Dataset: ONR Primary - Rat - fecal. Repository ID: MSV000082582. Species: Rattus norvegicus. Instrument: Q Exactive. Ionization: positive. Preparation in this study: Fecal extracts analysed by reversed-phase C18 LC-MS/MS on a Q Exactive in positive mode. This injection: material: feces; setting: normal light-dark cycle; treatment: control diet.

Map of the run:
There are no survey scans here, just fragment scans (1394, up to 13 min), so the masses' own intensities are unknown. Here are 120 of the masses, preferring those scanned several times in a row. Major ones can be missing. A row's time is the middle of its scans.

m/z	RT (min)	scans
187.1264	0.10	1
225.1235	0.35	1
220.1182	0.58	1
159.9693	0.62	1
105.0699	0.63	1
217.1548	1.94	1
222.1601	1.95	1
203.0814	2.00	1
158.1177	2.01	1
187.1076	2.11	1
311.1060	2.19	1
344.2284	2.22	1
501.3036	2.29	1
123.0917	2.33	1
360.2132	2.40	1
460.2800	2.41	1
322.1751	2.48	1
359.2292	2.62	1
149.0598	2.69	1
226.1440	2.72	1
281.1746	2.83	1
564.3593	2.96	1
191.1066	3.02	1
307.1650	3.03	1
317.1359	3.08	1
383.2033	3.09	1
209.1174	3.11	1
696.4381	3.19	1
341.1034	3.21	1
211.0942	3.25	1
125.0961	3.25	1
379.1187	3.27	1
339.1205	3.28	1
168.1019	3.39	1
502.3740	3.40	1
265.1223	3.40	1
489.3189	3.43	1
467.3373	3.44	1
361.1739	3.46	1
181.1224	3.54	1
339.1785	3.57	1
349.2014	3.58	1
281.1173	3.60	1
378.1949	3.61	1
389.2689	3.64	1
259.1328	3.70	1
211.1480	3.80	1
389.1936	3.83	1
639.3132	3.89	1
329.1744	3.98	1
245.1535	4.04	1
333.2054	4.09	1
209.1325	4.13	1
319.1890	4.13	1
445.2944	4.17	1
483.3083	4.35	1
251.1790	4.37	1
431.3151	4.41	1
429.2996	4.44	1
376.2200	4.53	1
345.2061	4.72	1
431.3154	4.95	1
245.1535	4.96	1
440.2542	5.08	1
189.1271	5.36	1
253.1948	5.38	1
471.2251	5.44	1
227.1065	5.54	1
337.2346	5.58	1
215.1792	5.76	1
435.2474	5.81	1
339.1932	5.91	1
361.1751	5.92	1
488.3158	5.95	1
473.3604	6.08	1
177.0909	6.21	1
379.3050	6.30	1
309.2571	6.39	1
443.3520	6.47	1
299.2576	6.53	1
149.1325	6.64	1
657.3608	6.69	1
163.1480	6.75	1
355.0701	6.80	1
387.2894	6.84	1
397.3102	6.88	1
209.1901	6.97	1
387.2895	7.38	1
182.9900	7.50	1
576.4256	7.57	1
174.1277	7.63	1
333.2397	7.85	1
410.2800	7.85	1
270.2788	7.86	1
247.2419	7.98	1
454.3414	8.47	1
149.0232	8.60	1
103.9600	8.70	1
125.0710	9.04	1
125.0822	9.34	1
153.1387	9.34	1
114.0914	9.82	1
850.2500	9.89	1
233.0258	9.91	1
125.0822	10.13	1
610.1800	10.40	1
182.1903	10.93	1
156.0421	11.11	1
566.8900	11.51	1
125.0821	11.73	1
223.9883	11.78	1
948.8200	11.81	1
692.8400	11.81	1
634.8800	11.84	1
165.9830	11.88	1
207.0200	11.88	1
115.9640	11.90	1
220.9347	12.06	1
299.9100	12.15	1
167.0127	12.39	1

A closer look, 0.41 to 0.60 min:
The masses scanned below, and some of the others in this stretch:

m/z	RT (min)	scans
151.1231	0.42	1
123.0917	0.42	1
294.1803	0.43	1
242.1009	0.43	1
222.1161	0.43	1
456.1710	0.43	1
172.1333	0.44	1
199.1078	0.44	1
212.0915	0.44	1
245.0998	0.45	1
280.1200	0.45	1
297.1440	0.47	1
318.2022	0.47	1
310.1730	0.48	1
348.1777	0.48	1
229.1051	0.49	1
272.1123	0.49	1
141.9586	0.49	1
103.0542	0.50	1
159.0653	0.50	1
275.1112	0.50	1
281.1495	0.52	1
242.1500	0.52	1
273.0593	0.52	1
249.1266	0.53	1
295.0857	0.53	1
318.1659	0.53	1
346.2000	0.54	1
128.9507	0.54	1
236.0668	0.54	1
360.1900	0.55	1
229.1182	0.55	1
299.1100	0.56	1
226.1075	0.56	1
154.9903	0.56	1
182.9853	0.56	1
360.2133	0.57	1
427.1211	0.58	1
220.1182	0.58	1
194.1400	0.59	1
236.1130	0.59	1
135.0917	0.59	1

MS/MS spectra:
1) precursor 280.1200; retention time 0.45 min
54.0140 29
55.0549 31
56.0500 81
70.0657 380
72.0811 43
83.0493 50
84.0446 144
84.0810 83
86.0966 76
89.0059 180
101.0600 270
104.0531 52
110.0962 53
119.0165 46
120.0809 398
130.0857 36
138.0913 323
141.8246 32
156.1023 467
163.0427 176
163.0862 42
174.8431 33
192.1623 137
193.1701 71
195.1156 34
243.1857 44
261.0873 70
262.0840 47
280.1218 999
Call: Ion formula probably C11H22NO5S+. Confidence 0.64.
Peaks:
280.1218 = C11H22NO5S+ precursor
163.0427 = C6H11O3S+
156.1023 = C8H14NO2+
138.0913 = C8H12NO+
130.0857 = C6H12NO2+
120.0809 = C8H10N+
119.0165 = C4H7O2S+
110.0962 = C7H12N+
104.0531 = C4H10NS+
101.0600 = C5H9O2+
89.0059 = C3H5OS+
86.0966 = C5H12N+
84.0810 = C5H10N+
84.0446 = C4H6NO+
83.0493 = C5H7O+
72.0811 = C4H10N+
70.0657 = C4H8N+
56.0500 = C3H6N+
55.0549 = C4H7+

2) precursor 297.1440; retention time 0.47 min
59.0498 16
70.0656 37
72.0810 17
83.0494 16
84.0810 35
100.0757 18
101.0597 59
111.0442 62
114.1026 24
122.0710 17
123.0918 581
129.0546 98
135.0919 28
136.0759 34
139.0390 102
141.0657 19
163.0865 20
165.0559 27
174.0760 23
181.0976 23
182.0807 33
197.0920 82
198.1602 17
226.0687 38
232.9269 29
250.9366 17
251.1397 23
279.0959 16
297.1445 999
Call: Ranked ion formulas (unconfirmed): C14H21N2O5+, score 0.88. Top candidate: [M+H]+ of C14H20N2O5. Under C14H21N2O5+: assigned ions: 251.1397 C13H19N2O3+, 197.0920 C9H13N2O3+, 182.0807 C9H12NO3+, 174.0760 C7H12NO4+, 139.0390 C7H7O3+, 136.0759 C8H10NO+, 135.0919 C8H11N2+, 129.0546 C6H9O3+, 123.0918 C7H11N2+, 111.0442 C6H7O2+, 101.0597 C5H9O2+, 84.0810 C5H10N+, 70.0656 C4H8N+.

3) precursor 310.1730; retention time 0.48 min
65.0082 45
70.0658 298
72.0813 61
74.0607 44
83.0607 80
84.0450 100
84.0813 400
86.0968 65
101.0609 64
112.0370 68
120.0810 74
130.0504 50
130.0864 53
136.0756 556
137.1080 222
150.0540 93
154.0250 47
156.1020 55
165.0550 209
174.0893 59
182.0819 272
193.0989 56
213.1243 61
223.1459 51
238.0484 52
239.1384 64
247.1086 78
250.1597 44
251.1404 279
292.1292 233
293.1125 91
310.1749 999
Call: Ion formula probably C13H25N3NaO4+. This ion alone may not settle the call. Confidence 0.51.
Peaks:
310.1749 = C13H25N3NaO4+ precursor
251.1404 = C13H19N2O3+
239.1384 = C12H19N2O3+
213.1243 = C10H17N2O3+
182.0819 = C9H12NO3+
174.0893 = C9H13NNaO+
165.0550 = C9H9O3+
156.1020 = C8H14NO2+
137.1080 = C8H13N2+
136.0756 = C8H10NO+
130.0864 = C6H12NO2+
130.0504 = C5H8NO3+
120.0810 = C8H10N+
112.0370 = C3H7NNaO2+
86.0968 = C5H12N+
84.0813 = C5H10N+
84.0450 = C4H6NO+
83.0607 = C4H7N2+
74.0607 = C3H8NO+
72.0813 = C4H10N+
70.0658 = C4H8N+

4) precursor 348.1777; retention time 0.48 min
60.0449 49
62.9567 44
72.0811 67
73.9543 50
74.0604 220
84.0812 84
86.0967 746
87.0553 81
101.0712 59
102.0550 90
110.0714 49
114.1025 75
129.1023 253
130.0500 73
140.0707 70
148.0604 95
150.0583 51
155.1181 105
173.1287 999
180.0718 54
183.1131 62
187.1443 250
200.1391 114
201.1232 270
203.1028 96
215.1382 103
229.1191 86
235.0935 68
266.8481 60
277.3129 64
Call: Low-mass fragments fit 155.1181 C8H15N2O+, 130.0500 C5H8NO3+, 114.1025 C5H12N3+, 102.0550 C4H8NO2+, 101.0712 C4H9N2O+, 87.0553 C3H7N2O+, 86.0967 C5H12N+, 84.0812 C5H10N+, 74.0604 C3H8NO+, 72.0811 C4H10N+. Often a marker: 86.0967 (leucine or isoleucine immonium); isomers are possible.

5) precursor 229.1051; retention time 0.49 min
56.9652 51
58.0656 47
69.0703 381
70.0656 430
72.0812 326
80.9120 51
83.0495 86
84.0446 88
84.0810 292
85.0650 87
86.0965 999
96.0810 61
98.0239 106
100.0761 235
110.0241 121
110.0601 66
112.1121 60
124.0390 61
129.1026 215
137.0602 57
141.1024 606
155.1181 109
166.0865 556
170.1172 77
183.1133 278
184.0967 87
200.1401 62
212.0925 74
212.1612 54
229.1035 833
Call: Low-mass fragments fit 100.0761 C5H10NO+, 96.0810 C6H10N+, 86.0965 C5H12N+, 85.0650 C5H9O+, 84.0810 C5H10N+, 84.0446 C4H6NO+, 72.0812 C4H10N+, 70.0656 C4H8N+, 69.0703 C5H9+. Often a marker: 86.0965 (leucine or isoleucine immonium), 84.0810 (lysine or pipecolate immonium), 70.0656 (proline immonium); isomers are possible.

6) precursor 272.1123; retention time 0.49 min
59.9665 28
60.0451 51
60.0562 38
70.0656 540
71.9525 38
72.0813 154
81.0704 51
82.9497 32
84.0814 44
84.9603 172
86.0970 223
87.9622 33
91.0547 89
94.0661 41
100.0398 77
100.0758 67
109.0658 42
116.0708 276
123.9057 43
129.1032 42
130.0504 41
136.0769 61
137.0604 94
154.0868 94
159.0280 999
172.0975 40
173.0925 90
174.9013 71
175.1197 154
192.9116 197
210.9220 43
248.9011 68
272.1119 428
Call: The ion is C12H18NO6+. This ion alone may not settle the call.

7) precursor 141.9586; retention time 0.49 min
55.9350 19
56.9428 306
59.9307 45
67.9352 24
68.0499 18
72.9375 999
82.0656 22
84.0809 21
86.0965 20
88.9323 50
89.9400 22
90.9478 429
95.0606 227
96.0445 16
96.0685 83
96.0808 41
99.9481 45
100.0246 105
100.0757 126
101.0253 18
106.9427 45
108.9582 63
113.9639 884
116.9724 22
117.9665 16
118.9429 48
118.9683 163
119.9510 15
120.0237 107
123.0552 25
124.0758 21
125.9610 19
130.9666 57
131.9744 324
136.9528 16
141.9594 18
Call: Likely inorganic or metal-containing ion. Confidence 0.80.

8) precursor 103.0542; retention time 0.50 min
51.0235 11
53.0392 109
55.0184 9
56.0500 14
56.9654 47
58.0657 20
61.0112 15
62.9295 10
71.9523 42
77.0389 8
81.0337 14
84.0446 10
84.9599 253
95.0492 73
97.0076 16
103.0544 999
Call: The ion is C8H7+.

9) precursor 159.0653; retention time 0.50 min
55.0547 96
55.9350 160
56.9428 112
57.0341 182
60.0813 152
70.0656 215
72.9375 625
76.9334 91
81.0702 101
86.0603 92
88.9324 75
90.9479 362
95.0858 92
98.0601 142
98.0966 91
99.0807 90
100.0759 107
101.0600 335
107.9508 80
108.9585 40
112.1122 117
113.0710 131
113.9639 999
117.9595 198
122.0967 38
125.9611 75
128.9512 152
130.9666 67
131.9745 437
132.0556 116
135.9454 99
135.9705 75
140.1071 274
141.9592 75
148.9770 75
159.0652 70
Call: Mass differences fit HCN to 132.0556. Low-mass fragments fit 132.0556 C7H6N3+, 113.0710 C5H9N2O+, 101.0600 C5H9O2+, 99.0807 C6H11O+, 86.0603 C4H8NO+, 81.0702 C6H9+, 57.0341 C3H5O+, 55.0547 C4H7+.

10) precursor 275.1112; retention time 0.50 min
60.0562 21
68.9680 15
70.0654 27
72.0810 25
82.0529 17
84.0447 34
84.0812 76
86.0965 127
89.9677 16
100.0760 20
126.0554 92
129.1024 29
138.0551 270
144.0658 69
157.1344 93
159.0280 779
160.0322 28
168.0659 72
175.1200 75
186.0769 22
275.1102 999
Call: The ion is C11H16N4NaO3+. This ion alone may not settle the call. Confidence 0.90.
Peaks:
275.1102 = C11H16N4NaO3+ precursor
168.0659 = C8H10NO3+
159.0280 = C5H4N4NaO+
144.0658 = C6H10NO3+
138.0551 = C7H8NO2+
126.0554 = C6H8NO2+
86.0965 = C5H12N+
84.0812 = C5H10N+
84.0447 = C4H6NO+

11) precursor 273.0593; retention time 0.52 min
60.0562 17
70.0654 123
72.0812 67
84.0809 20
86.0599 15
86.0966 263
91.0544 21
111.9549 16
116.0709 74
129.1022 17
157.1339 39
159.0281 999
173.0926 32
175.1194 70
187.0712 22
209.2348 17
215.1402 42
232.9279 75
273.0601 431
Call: Likely formula C10H10N4O4 ([M+Na]+, ion C10H10N4NaO4+). Confidence 0.78.
Peaks:
273.0601 = C10H10N4NaO4+ precursor
159.0281 = C5H4N4NaO+
70.0654 = C4H8N+
Chance of each structure for C10H10N4O4 [M+Na]+:
O=c1[nH]cnc2c1ncn2C1OC(CO)C2OC21: 9%
O=c1[nH]cnc2c1ncn2C1OC(CO)=CC1O: 3%
not listed: 88%

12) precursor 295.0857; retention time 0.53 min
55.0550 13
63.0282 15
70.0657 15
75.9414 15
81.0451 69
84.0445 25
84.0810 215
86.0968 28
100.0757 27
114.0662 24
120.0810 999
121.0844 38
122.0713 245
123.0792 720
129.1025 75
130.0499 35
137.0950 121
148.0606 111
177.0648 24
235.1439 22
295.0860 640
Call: Likely formula C12H14N4O3S ([M+H]+, ion C12H15N4O3S+). Confidence 0.70.
Peaks:
295.0860 = C12H15N4O3S+ precursor
137.0950 = C7H11N3+•
123.0792 = C6H9N3+•
122.0713 = C6H8N3+
120.0810 = C8H10N+
84.0810 = C5H10N+
81.0451 = C4H5N2+
Chance of each structure for C12H14N4O3S [M+H]+:
Cc1ncc(Cn2c(C)c(CC(=O)O)sc2=O)c(N)n1 (in silico): 13%
not listed: 87%

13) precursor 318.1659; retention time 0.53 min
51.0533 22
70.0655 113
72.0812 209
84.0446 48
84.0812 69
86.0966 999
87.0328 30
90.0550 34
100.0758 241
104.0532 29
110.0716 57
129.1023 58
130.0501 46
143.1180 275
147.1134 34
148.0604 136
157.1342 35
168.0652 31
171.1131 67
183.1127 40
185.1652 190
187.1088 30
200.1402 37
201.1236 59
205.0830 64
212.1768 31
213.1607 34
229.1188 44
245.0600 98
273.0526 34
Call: Likely formula C13H23N3O6 ([M+H]+, ion C13H24N3O6+). Confidence 0.95.
Peaks:
229.1188 = C10H17N2O4+
205.0830 = C7H13N2O5+
201.1236 = C9H17N2O3+
185.1652 = C10H21N2O+
171.1131 = C8H15N2O2+
148.0604 = C5H10NO4+
143.1180 = C7H15N2O+
130.0501 = C5H8NO3+
129.1023 = C6H13N2O+
110.0716 = C5H8N3+
100.0758 = C5H10NO+
86.0966 = C5H12N+
84.0812 = C5H10N+
84.0446 = C4H6NO+
72.0812 = C4H10N+
70.0655 = C4H8N+

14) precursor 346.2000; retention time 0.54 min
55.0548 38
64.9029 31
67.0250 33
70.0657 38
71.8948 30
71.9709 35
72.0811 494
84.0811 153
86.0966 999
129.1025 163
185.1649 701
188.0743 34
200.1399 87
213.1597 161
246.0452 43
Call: Low-mass fragments fit 129.1025 C6H13N2O+, 86.0966 C5H12N+, 84.0811 C5H10N+, 72.0811 C4H10N+. Often a marker: 86.0966 (leucine or isoleucine immonium), 84.0811 (lysine or pipecolate immonium); isomers are possible.

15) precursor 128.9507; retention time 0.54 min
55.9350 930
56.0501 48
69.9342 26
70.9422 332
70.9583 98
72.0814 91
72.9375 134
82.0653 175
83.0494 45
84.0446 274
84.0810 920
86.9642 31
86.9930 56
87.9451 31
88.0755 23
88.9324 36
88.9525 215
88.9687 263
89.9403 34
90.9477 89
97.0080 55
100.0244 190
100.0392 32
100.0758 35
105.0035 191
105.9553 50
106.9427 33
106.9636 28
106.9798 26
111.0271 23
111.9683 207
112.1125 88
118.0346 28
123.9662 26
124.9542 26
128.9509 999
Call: Likely inorganic or metal-containing ion. Confidence 0.80.

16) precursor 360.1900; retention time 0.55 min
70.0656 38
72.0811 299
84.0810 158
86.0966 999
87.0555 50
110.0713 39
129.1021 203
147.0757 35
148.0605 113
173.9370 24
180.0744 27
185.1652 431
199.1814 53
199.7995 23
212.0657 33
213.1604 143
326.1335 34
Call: Low-mass fragments fit 87.0555 C3H7N2O+, 86.0966 C5H12N+, 84.0810 C5H10N+, 72.0811 C4H10N+. Often a marker: 86.0966 (leucine or isoleucine immonium), 84.0810 (lysine or pipecolate immonium); isomers are possible.

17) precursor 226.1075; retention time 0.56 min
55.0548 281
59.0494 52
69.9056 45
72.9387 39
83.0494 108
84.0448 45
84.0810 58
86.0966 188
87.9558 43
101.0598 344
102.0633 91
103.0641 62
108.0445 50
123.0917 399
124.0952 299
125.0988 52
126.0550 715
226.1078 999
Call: Likely formula C11H15NO4 ([M+H]+, ion C11H16NO4+). Confidence 0.87.
Peaks:
226.1078 = C11H16NO4+ precursor
126.0550 = C6H8NO2+
108.0445 = C6H6NO+
101.0598 = C5H9O2+
86.0966 = C5H12N+
84.0810 = C5H10N+
84.0448 = C4H6NO+
83.0494 = C5H7O+
59.0494 = C3H7O+
55.0548 = C4H7+
Chance of each structure for C11H15NO4 [M+H]+:
5-(3-hydroxy-2-methyl-4-oxo-1-pyridinyl)pentanoic acid, Cc1c(O)c(=O)ccn1CCCCC(=O)O: 9%
Cc1cc(O)cc(=O)n1CCCCC(=O)O (in silico): 5%
not listed: 86%

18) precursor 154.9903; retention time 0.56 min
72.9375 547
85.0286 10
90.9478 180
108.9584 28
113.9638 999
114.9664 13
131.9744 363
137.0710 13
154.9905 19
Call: Likely inorganic or metal-containing ion. Confidence 0.80.

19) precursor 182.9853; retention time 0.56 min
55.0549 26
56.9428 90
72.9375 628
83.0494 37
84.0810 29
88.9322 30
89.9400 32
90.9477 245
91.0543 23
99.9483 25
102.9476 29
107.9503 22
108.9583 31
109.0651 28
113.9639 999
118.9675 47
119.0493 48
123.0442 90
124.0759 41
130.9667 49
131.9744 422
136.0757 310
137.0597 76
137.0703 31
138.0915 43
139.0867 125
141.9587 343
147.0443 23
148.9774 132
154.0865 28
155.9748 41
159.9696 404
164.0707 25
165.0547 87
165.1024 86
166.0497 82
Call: Likely iron adduct ion: FeC5H7N2O2+. Confidence 0.94.

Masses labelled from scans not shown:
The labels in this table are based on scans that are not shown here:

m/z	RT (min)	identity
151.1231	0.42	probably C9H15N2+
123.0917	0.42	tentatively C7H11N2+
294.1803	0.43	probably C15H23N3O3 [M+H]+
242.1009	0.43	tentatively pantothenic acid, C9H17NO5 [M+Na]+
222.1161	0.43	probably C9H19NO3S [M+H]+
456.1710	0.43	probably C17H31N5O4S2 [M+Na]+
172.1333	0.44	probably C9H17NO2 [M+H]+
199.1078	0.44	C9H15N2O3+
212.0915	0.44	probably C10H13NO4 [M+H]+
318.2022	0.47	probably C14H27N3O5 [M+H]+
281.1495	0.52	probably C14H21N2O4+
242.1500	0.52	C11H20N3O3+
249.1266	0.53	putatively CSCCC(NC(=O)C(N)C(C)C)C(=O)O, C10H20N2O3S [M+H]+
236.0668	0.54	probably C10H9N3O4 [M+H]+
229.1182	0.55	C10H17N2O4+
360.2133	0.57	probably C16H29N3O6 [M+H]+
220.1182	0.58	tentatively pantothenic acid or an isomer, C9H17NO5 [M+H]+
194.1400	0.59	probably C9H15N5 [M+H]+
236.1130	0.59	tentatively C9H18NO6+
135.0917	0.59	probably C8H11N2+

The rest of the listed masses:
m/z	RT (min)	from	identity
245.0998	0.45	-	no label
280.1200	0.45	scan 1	tentatively C11H22NO5S+
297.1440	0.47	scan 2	no label
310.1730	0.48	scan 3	tentatively C13H25N3NaO4+
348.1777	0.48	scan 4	no label
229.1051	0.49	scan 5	no label
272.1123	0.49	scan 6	probably C12H18NO6+
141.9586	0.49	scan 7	probably an inorganic or metal-containing ion
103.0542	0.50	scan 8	probably C8H7+
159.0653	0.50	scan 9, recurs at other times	no label (perhaps background, or a peak's tail)
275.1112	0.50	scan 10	probably C11H16N4NaO3+
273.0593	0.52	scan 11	probably C10H10N4O4 [M+Na]+
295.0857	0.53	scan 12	probably C12H14N4O3S [M+H]+
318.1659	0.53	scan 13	probably C13H23N3O6 [M+H]+
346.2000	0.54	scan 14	no label
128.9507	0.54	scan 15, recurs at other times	probably an inorganic or metal-containing ion (perhaps background, or a peak's tail)
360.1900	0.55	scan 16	no label
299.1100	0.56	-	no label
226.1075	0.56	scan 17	probably C11H15NO4 [M+H]+
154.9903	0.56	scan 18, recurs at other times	probably an inorganic or metal-containing ion (perhaps background, or a peak's tail)
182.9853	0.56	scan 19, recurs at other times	probably an iron adduct ion (perhaps background, or a peak's tail)
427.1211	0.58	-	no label